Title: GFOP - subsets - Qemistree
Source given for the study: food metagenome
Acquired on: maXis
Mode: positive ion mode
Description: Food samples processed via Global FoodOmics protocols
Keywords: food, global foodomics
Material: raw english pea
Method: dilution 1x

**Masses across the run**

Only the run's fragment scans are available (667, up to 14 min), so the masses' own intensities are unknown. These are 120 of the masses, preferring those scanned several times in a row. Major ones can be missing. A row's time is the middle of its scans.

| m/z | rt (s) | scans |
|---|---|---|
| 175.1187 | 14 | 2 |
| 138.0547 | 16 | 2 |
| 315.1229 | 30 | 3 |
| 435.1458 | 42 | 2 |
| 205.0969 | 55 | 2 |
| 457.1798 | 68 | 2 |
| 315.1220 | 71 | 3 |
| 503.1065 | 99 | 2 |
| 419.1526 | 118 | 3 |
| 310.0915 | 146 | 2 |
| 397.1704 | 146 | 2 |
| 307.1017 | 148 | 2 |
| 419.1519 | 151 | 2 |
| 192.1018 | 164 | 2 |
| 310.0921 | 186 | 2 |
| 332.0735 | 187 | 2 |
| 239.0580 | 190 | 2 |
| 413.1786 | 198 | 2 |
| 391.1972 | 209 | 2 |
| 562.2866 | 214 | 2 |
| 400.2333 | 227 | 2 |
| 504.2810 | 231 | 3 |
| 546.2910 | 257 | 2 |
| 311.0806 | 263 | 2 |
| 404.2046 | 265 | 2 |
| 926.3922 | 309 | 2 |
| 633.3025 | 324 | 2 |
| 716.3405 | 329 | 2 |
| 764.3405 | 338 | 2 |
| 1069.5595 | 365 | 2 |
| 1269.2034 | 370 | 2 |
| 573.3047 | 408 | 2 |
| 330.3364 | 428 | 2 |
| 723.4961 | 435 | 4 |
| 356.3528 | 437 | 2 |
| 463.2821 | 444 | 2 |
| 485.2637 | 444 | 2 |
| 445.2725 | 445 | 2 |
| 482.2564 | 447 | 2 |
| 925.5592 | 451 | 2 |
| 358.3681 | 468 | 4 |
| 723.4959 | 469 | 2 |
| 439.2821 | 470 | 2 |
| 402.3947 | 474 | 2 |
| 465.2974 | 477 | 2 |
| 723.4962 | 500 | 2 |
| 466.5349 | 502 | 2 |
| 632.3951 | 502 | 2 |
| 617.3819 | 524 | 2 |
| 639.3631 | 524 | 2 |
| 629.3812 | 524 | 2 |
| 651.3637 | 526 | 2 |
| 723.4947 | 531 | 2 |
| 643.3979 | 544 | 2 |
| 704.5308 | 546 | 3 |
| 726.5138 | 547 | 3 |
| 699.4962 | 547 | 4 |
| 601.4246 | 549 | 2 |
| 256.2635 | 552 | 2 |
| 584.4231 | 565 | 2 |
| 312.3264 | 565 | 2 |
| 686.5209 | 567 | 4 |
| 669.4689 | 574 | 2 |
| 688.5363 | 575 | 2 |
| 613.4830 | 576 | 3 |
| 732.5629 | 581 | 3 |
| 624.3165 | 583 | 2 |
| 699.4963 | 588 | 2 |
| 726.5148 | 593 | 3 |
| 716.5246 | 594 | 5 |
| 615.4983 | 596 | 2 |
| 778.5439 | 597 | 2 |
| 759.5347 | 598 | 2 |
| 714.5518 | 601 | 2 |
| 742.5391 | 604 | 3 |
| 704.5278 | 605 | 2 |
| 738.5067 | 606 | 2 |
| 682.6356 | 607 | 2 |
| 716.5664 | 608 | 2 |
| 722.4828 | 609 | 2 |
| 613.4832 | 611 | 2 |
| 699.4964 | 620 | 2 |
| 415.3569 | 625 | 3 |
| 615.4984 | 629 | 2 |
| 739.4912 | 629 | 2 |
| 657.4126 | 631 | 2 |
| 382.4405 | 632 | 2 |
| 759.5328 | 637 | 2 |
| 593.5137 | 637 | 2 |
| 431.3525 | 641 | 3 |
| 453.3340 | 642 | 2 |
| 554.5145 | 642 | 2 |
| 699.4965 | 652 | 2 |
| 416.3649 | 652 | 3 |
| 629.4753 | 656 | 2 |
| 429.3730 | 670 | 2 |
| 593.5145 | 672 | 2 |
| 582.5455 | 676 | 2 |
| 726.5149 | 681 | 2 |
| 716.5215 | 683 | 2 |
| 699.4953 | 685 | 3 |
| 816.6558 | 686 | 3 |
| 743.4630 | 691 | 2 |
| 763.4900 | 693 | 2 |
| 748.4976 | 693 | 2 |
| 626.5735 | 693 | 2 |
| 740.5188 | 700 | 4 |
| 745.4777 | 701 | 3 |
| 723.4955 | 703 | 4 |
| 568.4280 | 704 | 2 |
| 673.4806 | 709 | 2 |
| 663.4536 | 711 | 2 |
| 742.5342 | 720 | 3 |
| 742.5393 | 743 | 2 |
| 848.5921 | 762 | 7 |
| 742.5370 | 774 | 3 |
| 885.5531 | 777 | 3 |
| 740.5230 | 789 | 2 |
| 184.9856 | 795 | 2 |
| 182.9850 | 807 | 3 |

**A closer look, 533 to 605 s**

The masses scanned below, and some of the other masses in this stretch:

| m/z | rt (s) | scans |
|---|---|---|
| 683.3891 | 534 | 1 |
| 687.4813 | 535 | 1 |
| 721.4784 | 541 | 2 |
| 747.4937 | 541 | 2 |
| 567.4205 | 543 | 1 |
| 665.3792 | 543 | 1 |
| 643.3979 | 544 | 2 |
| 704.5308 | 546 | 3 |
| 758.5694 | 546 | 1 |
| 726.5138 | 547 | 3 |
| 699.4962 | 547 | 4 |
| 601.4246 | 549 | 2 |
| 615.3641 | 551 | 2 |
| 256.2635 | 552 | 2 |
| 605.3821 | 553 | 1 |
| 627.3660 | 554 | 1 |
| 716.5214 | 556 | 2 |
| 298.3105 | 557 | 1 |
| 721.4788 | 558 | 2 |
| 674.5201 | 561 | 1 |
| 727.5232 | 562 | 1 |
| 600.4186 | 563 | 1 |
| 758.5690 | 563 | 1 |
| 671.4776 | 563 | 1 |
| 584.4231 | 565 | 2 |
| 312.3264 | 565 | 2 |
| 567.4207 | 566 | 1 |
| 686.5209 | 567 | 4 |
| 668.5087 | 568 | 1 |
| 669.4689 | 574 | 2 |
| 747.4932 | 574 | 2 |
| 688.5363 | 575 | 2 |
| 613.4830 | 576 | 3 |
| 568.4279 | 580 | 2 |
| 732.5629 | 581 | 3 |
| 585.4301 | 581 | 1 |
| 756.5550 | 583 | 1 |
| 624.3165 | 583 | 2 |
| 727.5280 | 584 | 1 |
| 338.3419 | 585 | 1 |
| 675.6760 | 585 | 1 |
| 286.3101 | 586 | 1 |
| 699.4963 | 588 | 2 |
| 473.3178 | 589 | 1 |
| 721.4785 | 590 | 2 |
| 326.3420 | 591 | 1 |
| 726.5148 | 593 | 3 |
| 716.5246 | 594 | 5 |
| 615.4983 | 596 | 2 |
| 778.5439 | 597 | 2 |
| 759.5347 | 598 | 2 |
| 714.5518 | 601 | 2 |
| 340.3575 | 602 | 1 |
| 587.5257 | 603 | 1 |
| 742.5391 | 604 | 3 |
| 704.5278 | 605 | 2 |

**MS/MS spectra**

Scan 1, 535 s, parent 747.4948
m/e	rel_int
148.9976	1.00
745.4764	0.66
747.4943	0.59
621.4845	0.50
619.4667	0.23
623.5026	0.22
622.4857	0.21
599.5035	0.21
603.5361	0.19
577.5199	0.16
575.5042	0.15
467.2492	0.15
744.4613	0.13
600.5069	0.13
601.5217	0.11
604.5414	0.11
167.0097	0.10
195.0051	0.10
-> [M+Na]+ of C41H73O8P: CCCCCC=CCC=CCCCCCCCC(=O)OCC(COP(=O)(O)OCC)OC(=O)CCCCCCCC=CCC=CCCCCC, or an isomer much like it. Estimated probability 0.95. Class: Glycerophospholipids.
Peak formulas, by exact mass:
747.4943 = C41H73NaO8P+ precursor
623.5026 = C39H68NaO4+
603.5361 = C39H71O4+
601.5217 = C39H69O4+
577.5199 = C37H69O4+
575.5042 = C37H67O4+
148.9976 = C2H7NaO4P+
Possible structures for C41H73O8P [M+Na]+ (probability):
CCCCCC=CCC=CCCCCCCCC(=O)OCC(COP(=O)(O)OCC)OC(=O)CCCCCCCC=CCC=CCCCCC, p=0.21
CCCCCC=CCC=CCC=CCC=CCCCC(=O)OC(COC(=O)CCCCCCCCCCCCCCC)COP(=O)(O)OCC, p=0.09
CCCCC=CCC=CCCCCCCCC(=O)OCC(COP(=O)(O)OCC)OC(=O)CCCCCCCC=CCC=CCCCCCC, p=0.03
something else, p=0.67

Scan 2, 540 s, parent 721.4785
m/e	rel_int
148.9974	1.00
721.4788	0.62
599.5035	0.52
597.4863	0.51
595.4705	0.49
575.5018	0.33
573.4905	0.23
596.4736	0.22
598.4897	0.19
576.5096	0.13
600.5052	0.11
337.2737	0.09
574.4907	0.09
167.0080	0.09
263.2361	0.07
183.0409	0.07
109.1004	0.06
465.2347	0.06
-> [M+Na]+ of C39H71O8P: CCC=CCC=CCC=CCCCCCCCC(=O)OC(COC(=O)CCCCCCCCCCCCCCC)COP(=O)(O)OCC, or an isomer much like it. Estimated probability 0.93. Class: Glycerophospholipids.
Peak formulas, by exact mass:
721.4788 = C39H71NaO8P+ precursor
599.5035 = C37H68NaO4+
597.4863 = C37H66NaO4+
573.4905 = C37H65O4+
337.2737 = C21H37O3+
263.2361 = C18H31O+
167.0080 = C2H9NaO5P+
148.9974 = C2H7NaO4P+
109.1004 = C8H13+
Possible structures for C39H71O8P [M+Na]+ (probability):
CCC=CCC=CCC=CCCCCCCCC(=O)OC(COC(=O)CCCCCCCCCCCCCCC)COP(=O)(O)OCC, p=0.22
CCCC=CCC=CCCCCCCCC(=O)OC(COC(=O)CCCCCCCC=CCCCCCCCC)COP(=O)(O)OCC, p=0.04
CCC=CCC=CCC=CCCCCCCCCCC(=O)OC(COC(=O)CCCCCCCCCCCCC)COP(=O)(O)OCC, p=0.03
something else, p=0.71

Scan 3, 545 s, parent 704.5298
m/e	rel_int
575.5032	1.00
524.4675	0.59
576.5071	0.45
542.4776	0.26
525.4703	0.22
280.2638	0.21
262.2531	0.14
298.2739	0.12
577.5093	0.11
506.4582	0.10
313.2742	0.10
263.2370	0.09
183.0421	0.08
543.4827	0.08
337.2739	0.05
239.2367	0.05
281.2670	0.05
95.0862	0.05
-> Tentatively the lipid HexCer 32:1;O4 (C38H73NO10, [M+H]+). Estimated probability 0.68.
Peak formulas, by exact mass:
575.5032 = C37H67O4+
542.4776 = C32H64NO5+
524.4675 = C32H62NO4+
506.4582 = C32H60NO3+
337.2739 = C21H37O3+
313.2742 = C19H37O3+
298.2739 = C18H36NO2+
280.2638 = C18H34NO+
263.2370 = C18H31O+
262.2531 = C18H32N+
239.2367 = C16H31O+
95.0862 = C7H11+

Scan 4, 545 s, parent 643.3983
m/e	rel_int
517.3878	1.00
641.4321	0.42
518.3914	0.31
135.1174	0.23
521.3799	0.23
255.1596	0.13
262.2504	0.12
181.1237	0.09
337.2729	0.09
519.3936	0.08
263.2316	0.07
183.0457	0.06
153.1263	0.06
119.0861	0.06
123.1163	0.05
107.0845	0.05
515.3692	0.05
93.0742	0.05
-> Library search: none. No formula scored well. Small ions: 135.1174 C10H15+, 123.1163 C9H15+, 119.0861 C9H11+.

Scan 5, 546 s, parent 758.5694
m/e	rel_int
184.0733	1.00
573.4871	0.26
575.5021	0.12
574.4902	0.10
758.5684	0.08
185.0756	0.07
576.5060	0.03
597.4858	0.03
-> Lipid: PC 34:2 (C42H80NO8P, [M+H]+).
Peak formulas, by exact mass:
758.5684 = C42H81NO8P+ precursor
575.5021 = C37H67O4+
573.4871 = C37H65O4+
184.0733 = C5H15NO4P+

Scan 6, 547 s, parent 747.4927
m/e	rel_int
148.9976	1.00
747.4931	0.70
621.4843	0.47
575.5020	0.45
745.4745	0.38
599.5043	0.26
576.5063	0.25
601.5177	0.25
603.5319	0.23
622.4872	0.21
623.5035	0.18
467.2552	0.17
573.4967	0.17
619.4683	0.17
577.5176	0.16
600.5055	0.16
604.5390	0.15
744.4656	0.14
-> [M+Na]+ of C41H73O8P; a weak lead is CCC=CCC=CCC=CCCCCCC(=O)OC(COC(=O)CCCCCCCCCC=CCCCCCCCC)COP(=O)(O)OCC or something close to it. Another ion of the same compound would help confirm this. Estimated probability 0.51.
Peak formulas, by exact mass:
747.4931 = C41H73NaO8P+ precursor
623.5035 = C39H68NaO4+
599.5043 = C39H67O4+
148.9976 = C2H7NaO4P+

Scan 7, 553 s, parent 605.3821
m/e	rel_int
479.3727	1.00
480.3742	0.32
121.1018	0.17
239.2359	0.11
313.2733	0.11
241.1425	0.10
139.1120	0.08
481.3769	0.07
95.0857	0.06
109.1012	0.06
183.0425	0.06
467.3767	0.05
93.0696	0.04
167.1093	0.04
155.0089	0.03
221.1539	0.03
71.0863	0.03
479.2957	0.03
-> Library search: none. No formula scored well. Small ions: 139.1120 C9H15O+, 121.1018 C9H13+, 109.1012 C8H13+, 95.0857 C7H11+.

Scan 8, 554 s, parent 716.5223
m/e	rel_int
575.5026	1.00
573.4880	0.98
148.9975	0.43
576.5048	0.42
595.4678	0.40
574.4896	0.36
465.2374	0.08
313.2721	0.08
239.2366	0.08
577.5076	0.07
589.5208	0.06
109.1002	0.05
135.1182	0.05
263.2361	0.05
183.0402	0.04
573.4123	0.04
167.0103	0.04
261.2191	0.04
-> Fragments are those of a phosphatidylethanolamine. Mass fits PE 34:2, C39H74NO8P, as [M+H]+. Only the total of carbons and double bonds is known.
Peak formulas, by exact mass:
595.4678 = C32H68O7P+
589.5208 = C38H69O4+
575.5026 = C37H67O4+
573.4880 = C37H65O4+
263.2361 = C18H31O+
239.2366 = C16H31O+
167.0103 = C4H8O5P+

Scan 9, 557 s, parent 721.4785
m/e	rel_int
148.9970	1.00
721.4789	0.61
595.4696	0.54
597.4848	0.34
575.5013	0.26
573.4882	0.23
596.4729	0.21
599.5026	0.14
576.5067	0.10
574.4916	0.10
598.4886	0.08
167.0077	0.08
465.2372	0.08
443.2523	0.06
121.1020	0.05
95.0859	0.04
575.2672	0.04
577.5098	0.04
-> [M+Na]+ of C39H71O8P: CCC=CCC=CCC=CCCCCCCCC(=O)OC(COC(=O)CCCCCCCCCCCCCCC)COP(=O)(O)OCC, or an isomer much like it. Estimated probability 0.92. Class: Glycerophospholipids.
Peak formulas, by exact mass:
721.4789 = C39H71NaO8P+ precursor
599.5026 = C37H68NaO4+
597.4848 = C37H66NaO4+
465.2372 = C23H39NaO6P+
443.2523 = C21H41NaO6P+
167.0077 = C2H9NaO5P+
148.9970 = C2H7NaO4P+
121.1020 = C9H13+
95.0859 = C7H11+
Possible structures for C39H71O8P [M+Na]+ (probability):
CCC=CCC=CCC=CCCCCCCCC(=O)OC(COC(=O)CCCCCCCCCCCCCCC)COP(=O)(O)OCC, p=0.22
CCCC=CCC=CCCCCCCCC(=O)OC(COC(=O)CCCCCCCC=CCCCCCCCC)COP(=O)(O)OCC, p=0.04
CCC=CCC=CCC=CCCCCCCCCCC(=O)OC(COC(=O)CCCCCCCCCCCCC)COP(=O)(O)OCC, p=0.03
something else, p=0.71

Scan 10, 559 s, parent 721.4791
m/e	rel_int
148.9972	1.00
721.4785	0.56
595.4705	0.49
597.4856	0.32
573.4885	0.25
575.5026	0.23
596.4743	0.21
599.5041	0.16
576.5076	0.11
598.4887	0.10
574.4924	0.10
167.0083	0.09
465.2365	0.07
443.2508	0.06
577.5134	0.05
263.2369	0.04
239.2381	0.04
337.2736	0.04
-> [M+Na]+ of C39H71O8P: CCC=CCC=CCC=CCCCCCCCC(=O)OC(COC(=O)CCCCCCCCCCCCCCC)COP(=O)(O)OCC, or an isomer much like it. Estimated probability 0.92. Class: Glycerophospholipids.
Peak formulas, by exact mass:
721.4785 = C39H71NaO8P+ precursor
597.4856 = C37H66NaO4+
573.4885 = C37H65O4+
465.2365 = C23H39NaO6P+
263.2369 = C18H31O+
167.0083 = C2H9NaO5P+
148.9972 = C2H7NaO4P+
Possible structures for C39H71O8P [M+Na]+ (probability):
CCC=CCC=CCC=CCCCCCCCC(=O)OC(COC(=O)CCCCCCCCCCCCCCC)COP(=O)(O)OCC, p=0.22
CCCC=CCC=CCCCCCCCC(=O)OC(COC(=O)CCCCCCCC=CCCCCCCCC)COP(=O)(O)OCC, p=0.04
CCC=CCC=CCC=CCCCCCCCCCC(=O)OC(COC(=O)CCCCCCCCCCCCC)COP(=O)(O)OCC, p=0.03
something else, p=0.71

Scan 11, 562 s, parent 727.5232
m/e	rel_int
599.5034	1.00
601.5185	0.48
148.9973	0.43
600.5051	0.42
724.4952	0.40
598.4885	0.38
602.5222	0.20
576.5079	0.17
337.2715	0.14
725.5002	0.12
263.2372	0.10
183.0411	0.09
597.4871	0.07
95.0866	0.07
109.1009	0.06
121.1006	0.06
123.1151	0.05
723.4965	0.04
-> C41H76O8P+; most likely C41H75O8P as [M+H]+. No structure assigned. Estimated probability 0.84. Class: Glycerophospholipids.
Peak formulas, by exact mass:
601.5185 = C39H69O4+
599.5034 = C39H67O4+
263.2372 = C18H31O+
183.0411 = C5H12O5P+
121.1006 = C9H13+
109.1009 = C8H13+
Possible structures for C41H75O8P [M+H]+ (probability):
CCC=CCC=CCC=CCCCCCCCC(=O)OC(COC(=O)CCCCCCCCCCCCCCCCC)COP(=O)(O)OCC, p=0.26
CCCCCC=CCC=CCCCCCCCCCC(=O)OC(COC(=O)CCCCCCCC=CCCCCCC)COP(=O)(O)OCC, p=0.08
something else, p=0.66

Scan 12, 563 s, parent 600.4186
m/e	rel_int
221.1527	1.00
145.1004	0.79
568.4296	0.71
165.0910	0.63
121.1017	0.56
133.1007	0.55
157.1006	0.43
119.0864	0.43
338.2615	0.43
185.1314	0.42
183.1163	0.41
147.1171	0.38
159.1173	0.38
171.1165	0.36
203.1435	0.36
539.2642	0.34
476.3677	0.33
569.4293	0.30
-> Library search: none. No formula scored well. Small ions: 171.1165 C13H15+, 159.1173 C12H15+, 157.1006 C12H13+, 147.1171 C11H15+, 133.1007 C10H13+, 121.1017 C9H13+.

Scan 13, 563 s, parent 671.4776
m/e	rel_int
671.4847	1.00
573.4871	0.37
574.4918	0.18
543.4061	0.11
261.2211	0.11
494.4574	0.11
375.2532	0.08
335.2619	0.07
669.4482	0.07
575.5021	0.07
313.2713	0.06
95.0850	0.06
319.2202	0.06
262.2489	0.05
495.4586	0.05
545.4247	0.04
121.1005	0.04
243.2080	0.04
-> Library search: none. No formula scored well. Small ions: 121.1005 C9H13+, 95.0850 C7H11+.

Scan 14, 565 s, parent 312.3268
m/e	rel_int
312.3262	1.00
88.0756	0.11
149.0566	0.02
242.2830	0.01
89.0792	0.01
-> The ion is C20H42NO+. Estimated probability 0.99.
Peak formulas, by exact mass:
312.3262 = C20H42NO+ precursor
88.0756 = C4H10NO+

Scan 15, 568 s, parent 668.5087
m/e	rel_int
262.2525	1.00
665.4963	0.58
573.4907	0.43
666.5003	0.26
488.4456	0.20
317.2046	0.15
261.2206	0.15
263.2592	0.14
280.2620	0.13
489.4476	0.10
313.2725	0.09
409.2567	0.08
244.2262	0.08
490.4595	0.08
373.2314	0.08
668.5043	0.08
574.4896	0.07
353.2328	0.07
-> Likely the lipid HexCer 32:3;O2 (C38H69NO8, [M+H]+).

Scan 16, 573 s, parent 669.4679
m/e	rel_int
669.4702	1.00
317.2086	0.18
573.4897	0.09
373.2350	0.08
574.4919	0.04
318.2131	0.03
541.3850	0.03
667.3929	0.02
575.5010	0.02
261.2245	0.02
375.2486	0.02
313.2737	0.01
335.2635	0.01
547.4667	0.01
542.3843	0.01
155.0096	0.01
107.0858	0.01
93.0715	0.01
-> Ion formula probably C39H66NaO7+. Estimated probability 0.51.
Peak formulas, by exact mass:
669.4702 = C39H66NaO7+ precursor
573.4897 = C37H65O4+
541.3850 = C32H54NaO5+
373.2350 = C21H34NaO4+
317.2086 = C18H30NaO3+
313.2737 = C19H37O3+
107.0858 = C8H11+

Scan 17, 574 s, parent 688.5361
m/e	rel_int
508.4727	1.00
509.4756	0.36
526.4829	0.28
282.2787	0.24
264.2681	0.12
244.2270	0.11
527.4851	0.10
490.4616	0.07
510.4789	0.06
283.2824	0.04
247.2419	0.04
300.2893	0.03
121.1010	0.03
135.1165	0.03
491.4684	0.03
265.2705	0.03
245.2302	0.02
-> Tentatively the lipid HexCer 32:1;O3 (C38H73NO9, [M+H]+). Estimated probability 0.55.
Peak formulas, by exact mass:
526.4829 = C32H64NO4+
508.4727 = C32H62NO3+
490.4616 = C32H60NO2+
282.2787 = C18H36NO+
264.2681 = C18H34N+
244.2270 = C14H30NO2+

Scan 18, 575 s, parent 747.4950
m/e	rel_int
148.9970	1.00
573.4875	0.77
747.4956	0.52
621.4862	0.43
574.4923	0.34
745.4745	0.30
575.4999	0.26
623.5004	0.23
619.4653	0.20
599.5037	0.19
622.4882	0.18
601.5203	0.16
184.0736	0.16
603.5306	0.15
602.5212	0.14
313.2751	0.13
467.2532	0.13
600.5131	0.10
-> [M+Na]+ of C41H73O8P: CCCCCC=CCC=CCCCCCCCC(=O)OCC(COP(=O)(O)OCC)OC(=O)CCCCCCCC=CCC=CCCCCC, or an isomer much like it. Estimated probability 0.90. Class: Glycerophospholipids.
Peak formulas, by exact mass:
747.4956 = C41H73NaO8P+ precursor
623.5004 = C39H68NaO4+
601.5203 = C39H69O4+
600.5131 = C39H68O4+•
575.4999 = C35H68NaO4+
467.2532 = C23H41NaO6P+
313.2751 = C19H37O3+
148.9970 = C2H7NaO4P+
Possible structures for C41H73O8P [M+Na]+ (probability):
CCCCCC=CCC=CCCCCCCCC(=O)OCC(COP(=O)(O)OCC)OC(=O)CCCCCCCC=CCC=CCCCCC, p=0.17
CCCCCC=CCC=CCC=CCC=CCCCC(=O)OC(COC(=O)CCCCCCCCCCCCCCC)COP(=O)(O)OCC, p=0.12
CCC=CCC=CCC=CCC=CCCC(=O)OC(COC(=O)CCCCCCCCCCCCCCCCCCC)COP(=O)(O)OCC, p=0.06
something else, p=0.65

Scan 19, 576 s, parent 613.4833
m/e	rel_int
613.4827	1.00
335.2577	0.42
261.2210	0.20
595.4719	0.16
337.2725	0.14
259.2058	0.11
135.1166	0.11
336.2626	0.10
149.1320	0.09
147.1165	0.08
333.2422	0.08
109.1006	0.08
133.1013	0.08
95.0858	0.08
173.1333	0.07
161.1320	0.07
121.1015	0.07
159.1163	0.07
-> The ion is C39H65O5+. Estimated probability 0.99. Class: Glycerolipids.
Peak formulas, by exact mass:
613.4827 = C39H65O5+ precursor
595.4719 = C39H63O4+
337.2725 = C21H37O3+
335.2577 = C21H35O3+
333.2422 = C21H33O3+
261.2210 = C18H29O+
259.2058 = C18H27O+
173.1333 = C13H17+
161.1320 = C12H17+
159.1163 = C12H15+
149.1320 = C11H17+
147.1165 = C11H15+
135.1166 = C10H15+
133.1013 = C10H13+
121.1015 = C9H13+
109.1006 = C8H13+
95.0858 = C7H11+

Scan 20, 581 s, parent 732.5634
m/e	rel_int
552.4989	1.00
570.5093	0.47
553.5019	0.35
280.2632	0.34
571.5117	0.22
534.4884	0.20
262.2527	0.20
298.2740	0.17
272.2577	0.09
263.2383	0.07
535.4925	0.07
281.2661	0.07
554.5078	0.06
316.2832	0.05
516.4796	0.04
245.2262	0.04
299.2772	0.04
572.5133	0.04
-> C40H78NO10+; most likely C40H77NO10 as [M+H]+. No structure assigned. Estimated probability 0.99. Class: Sphingolipids.
Peak formulas, by exact mass:
570.5093 = C34H68NO5+
552.4989 = C34H66NO4+
534.4884 = C34H64NO3+
298.2740 = C18H36NO2+
280.2632 = C18H34NO+
272.2577 = C16H34NO2+
263.2383 = C18H31O+
262.2527 = C18H32N+
245.2262 = C18H29+

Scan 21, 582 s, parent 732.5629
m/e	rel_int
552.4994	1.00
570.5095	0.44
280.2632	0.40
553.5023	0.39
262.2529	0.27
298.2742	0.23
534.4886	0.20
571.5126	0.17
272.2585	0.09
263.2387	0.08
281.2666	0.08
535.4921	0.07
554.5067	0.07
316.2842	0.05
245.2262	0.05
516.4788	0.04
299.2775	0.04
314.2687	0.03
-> C40H78NO10+; most likely C40H77NO10 as [M+H]+. No structure assigned. Estimated probability 0.99. Class: Sphingolipids.
Peak formulas, by exact mass:
570.5095 = C34H68NO5+
552.4994 = C34H66NO4+
534.4886 = C34H64NO3+
316.2842 = C18H38NO3+
298.2742 = C18H36NO2+
280.2632 = C18H34NO+
272.2585 = C16H34NO2+
262.2529 = C18H32N+
245.2262 = C18H29+

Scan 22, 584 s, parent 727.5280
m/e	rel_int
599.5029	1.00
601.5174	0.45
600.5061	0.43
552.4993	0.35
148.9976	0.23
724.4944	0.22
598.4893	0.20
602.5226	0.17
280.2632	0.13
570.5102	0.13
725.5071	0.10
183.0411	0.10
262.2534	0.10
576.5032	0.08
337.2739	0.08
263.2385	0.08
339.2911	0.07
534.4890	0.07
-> [M+H]+ of C41H75O8P; a weak lead is CCCCCC=CCC=CCCCCCCCC(=O)OC(COC(=O)CCCCCCCC=CCCCCCCCC)COP(=O)(O)OCC or something close to it.

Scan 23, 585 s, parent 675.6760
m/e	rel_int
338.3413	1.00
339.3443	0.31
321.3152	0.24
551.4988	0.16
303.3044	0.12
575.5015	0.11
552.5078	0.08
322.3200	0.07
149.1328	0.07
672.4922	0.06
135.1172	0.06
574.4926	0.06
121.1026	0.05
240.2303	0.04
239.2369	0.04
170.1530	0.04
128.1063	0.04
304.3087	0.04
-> Ion formula probably C44H87N2O2+. Estimated probability 0.74.
Peak formulas, by exact mass:
338.3413 = C22H44NO+
321.3152 = C22H41O+
303.3044 = C22H39+
239.2369 = C16H31O+
149.1328 = C11H17+
135.1172 = C10H15+
128.1063 = C7H14NO+

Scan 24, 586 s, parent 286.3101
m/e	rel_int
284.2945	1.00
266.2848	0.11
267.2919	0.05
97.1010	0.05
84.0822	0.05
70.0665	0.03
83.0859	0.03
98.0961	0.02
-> Ion formula probably C18H40NO+.

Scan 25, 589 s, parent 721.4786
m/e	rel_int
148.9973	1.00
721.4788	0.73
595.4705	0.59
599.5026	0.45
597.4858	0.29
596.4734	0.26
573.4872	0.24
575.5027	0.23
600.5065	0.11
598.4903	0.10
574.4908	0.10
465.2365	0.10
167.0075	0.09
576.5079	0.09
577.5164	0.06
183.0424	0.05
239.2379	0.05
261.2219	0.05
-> [M+Na]+ of C39H71O8P: CCC=CCC=CCC=CCCCCCCCC(=O)OC(COC(=O)CCCCCCCCCCCCCCC)COP(=O)(O)OCC, or an isomer much like it. Estimated probability 0.93. Class: Glycerophospholipids.
Peak formulas, by exact mass:
721.4788 = C39H71NaO8P+ precursor
599.5026 = C37H68NaO4+
597.4858 = C37H66NaO4+
465.2365 = C23H39NaO6P+
261.2219 = C18H29O+
239.2379 = C16H31O+
167.0075 = C2H9NaO5P+
148.9973 = C2H7NaO4P+
Possible structures for C39H71O8P [M+Na]+ (probability):
CCC=CCC=CCC=CCCCCCCCC(=O)OC(COC(=O)CCCCCCCCCCCCCCC)COP(=O)(O)OCC, p=0.29
CCCC=CCC=CCCCCCCCC(=O)OC(COC(=O)CCCCCCCC=CCCCCCCCC)COP(=O)(O)OCC, p=0.04
CCC=CCC=CCC=CCCCCCCCCCC(=O)OC(COC(=O)CCCCCCCCCCCCC)COP(=O)(O)OCC, p=0.03
something else, p=0.64

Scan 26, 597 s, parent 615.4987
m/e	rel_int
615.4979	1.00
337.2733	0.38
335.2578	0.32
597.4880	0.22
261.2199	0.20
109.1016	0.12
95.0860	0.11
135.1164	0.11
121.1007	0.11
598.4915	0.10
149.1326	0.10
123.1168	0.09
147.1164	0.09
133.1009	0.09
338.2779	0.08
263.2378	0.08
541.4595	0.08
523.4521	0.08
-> Ion formula probably C39H67O5+.
Peak formulas, by exact mass:
615.4979 = C39H67O5+ precursor
597.4880 = C39H65O4+
541.4595 = C36H61O3+
523.4521 = C36H59O2+
337.2733 = C21H37O3+
335.2578 = C21H35O3+
263.2378 = C18H31O+
149.1326 = C11H17+
147.1164 = C11H15+
135.1164 = C10H15+
133.1009 = C10H13+
123.1168 = C9H15+
121.1007 = C9H13+
109.1016 = C8H13+
95.0860 = C7H11+

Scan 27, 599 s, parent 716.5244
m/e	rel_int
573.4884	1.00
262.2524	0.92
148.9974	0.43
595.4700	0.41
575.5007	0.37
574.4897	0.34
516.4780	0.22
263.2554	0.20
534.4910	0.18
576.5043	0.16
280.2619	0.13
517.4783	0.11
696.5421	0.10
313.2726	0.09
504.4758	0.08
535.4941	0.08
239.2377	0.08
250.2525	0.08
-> Lipid: PE 34:2 (C39H74NO8P, [M+H]+).
Peak formulas, by exact mass:
595.4700 = C32H68O7P+
573.4884 = C37H65O4+
516.4780 = C34H62NO2+
504.4758 = C33H62NO2+
313.2726 = C19H37O3+
262.2524 = C18H32N+
250.2525 = C17H32N+
239.2377 = C16H31O+

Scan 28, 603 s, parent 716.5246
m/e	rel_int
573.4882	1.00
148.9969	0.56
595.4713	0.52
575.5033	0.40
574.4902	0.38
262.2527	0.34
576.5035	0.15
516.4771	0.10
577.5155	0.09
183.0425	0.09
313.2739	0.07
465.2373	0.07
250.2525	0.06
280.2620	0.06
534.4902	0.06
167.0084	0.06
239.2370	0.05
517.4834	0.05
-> PE 34:2, C39H74NO8P, [M+H]+; phosphatidylethanolamine by its class-specific fragments.
Peak formulas, by exact mass:
595.4713 = C32H68O7P+
575.5033 = C37H67O4+
573.4882 = C37H65O4+
534.4902 = C34H64NO3+
516.4771 = C34H62NO2+
313.2739 = C19H37O3+
262.2527 = C18H32N+
250.2525 = C17H32N+
239.2370 = C16H31O+
183.0425 = C5H12O5P+

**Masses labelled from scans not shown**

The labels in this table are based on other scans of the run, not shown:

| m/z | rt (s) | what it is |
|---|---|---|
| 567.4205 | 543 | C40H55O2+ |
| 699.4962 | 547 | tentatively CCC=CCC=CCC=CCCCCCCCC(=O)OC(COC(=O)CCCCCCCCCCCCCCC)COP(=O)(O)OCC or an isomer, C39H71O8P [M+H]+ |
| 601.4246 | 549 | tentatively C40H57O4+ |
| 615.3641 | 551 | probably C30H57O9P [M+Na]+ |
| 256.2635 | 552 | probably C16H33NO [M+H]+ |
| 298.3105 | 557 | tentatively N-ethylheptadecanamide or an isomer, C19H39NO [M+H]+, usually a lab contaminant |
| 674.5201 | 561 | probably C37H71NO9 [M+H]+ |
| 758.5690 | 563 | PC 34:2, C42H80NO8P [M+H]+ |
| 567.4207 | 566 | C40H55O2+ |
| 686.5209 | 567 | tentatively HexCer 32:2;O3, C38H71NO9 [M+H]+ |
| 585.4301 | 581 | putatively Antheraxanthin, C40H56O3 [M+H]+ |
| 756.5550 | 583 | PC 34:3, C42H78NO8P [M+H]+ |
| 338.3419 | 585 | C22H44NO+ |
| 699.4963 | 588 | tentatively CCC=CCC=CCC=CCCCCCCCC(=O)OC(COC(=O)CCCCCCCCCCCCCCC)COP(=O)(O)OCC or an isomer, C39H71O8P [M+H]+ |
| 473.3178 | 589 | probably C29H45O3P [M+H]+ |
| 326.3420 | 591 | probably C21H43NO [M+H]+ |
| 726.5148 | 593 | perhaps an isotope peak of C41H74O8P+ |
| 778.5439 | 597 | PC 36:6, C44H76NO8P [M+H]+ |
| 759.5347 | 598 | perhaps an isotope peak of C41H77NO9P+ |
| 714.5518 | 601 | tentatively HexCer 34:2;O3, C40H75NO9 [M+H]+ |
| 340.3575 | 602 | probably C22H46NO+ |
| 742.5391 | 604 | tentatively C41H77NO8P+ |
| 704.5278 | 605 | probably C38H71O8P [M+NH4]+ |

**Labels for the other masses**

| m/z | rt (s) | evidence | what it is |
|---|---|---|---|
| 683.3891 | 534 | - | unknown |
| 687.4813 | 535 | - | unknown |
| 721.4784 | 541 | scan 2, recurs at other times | CCC=CCC=CCC=CCCCCCCCC(=O)OC(COC(=O)CCCCCCCCCCCCCCC)COP(=O)(O)OCC or an isomer, C39H71O8P [M+Na]+ (perhaps background, or a peak's tail) |
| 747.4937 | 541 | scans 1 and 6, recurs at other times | CCCCCC=CCC=CCCCCCCCC(=O)OCC(COP(=O)(O)OCC)OC(=O)CCCCCCCC=CCC=CCCCCC or an isomer, C41H73O8P [M+Na]+ (perhaps background, or a peak's tail) |
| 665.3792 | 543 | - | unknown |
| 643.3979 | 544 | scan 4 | unknown |
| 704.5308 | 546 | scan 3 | tentatively HexCer 32:1;O4, C38H73NO10 [M+H]+ |
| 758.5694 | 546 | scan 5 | PC 34:2, C42H80NO8P [M+H]+ |
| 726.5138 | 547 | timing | probably [M+Na]+ of the molecule that gives 704.5308 (tentatively HexCer 32:1;O4) |
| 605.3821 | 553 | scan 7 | unknown |
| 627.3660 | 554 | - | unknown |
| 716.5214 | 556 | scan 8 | PE 34:2, C39H74NO8P [M+H]+ |
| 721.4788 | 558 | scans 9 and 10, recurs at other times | CCC=CCC=CCC=CCCCCCCCC(=O)OC(COC(=O)CCCCCCCCCCCCCCC)COP(=O)(O)OCC or an isomer, C39H71O8P [M+Na]+ (perhaps background, or a peak's tail) |
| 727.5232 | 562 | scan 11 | probably C41H75O8P [M+H]+ |
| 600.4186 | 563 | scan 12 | unknown |
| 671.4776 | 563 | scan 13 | unknown |
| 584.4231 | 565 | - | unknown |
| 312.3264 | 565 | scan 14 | C20H42NO+ |
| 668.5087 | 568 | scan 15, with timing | likely HexCer 32:3;O2, C38H69NO8 [M+H]+, though it may just be [M+H-H2O]+ of the molecule that gives 686.5209 (tentatively HexCer 32:2;O3) |
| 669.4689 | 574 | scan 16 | tentatively C39H66NaO7+ |
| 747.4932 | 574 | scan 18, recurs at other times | CCCCCC=CCC=CCCCCCCCC(=O)OCC(COP(=O)(O)OCC)OC(=O)CCCCCCCC=CCC=CCCCCC or an isomer, C41H73O8P [M+Na]+ (perhaps background, or a peak's tail) |
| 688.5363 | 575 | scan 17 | tentatively HexCer 32:1;O3, C38H73NO9 [M+H]+ |
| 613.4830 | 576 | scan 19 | C39H65O5+ |
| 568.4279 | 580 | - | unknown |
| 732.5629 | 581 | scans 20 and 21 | probably C40H77NO10 [M+H]+ |
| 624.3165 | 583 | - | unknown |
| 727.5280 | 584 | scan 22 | tentatively CCCCCC=CCC=CCCCCCCCC(=O)OC(COC(=O)CCCCCCCC=CCCCCCCCC)COP(=O)(O)OCC or an isomer, C41H75O8P [M+H]+ |
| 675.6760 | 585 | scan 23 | tentatively C44H87N2O2+ |
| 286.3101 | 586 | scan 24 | tentatively C18H40NO+ |
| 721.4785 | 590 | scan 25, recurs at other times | CCC=CCC=CCC=CCCCCCCCC(=O)OC(COC(=O)CCCCCCCCCCCCCCC)COP(=O)(O)OCC or an isomer, C39H71O8P [M+Na]+ (perhaps background, or a peak's tail) |
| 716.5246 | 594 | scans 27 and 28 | PE 34:2, C39H74NO8P [M+H]+ |
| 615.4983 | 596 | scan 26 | tentatively C39H67O5+ |
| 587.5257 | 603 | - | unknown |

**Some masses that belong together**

- At 546 s, 2 masses probably come from one molecule, tentatively HexCer 32:1;O4 (C38H73NO10): 704.5308 [M+H]+ and 726.5138 [M+Na]+.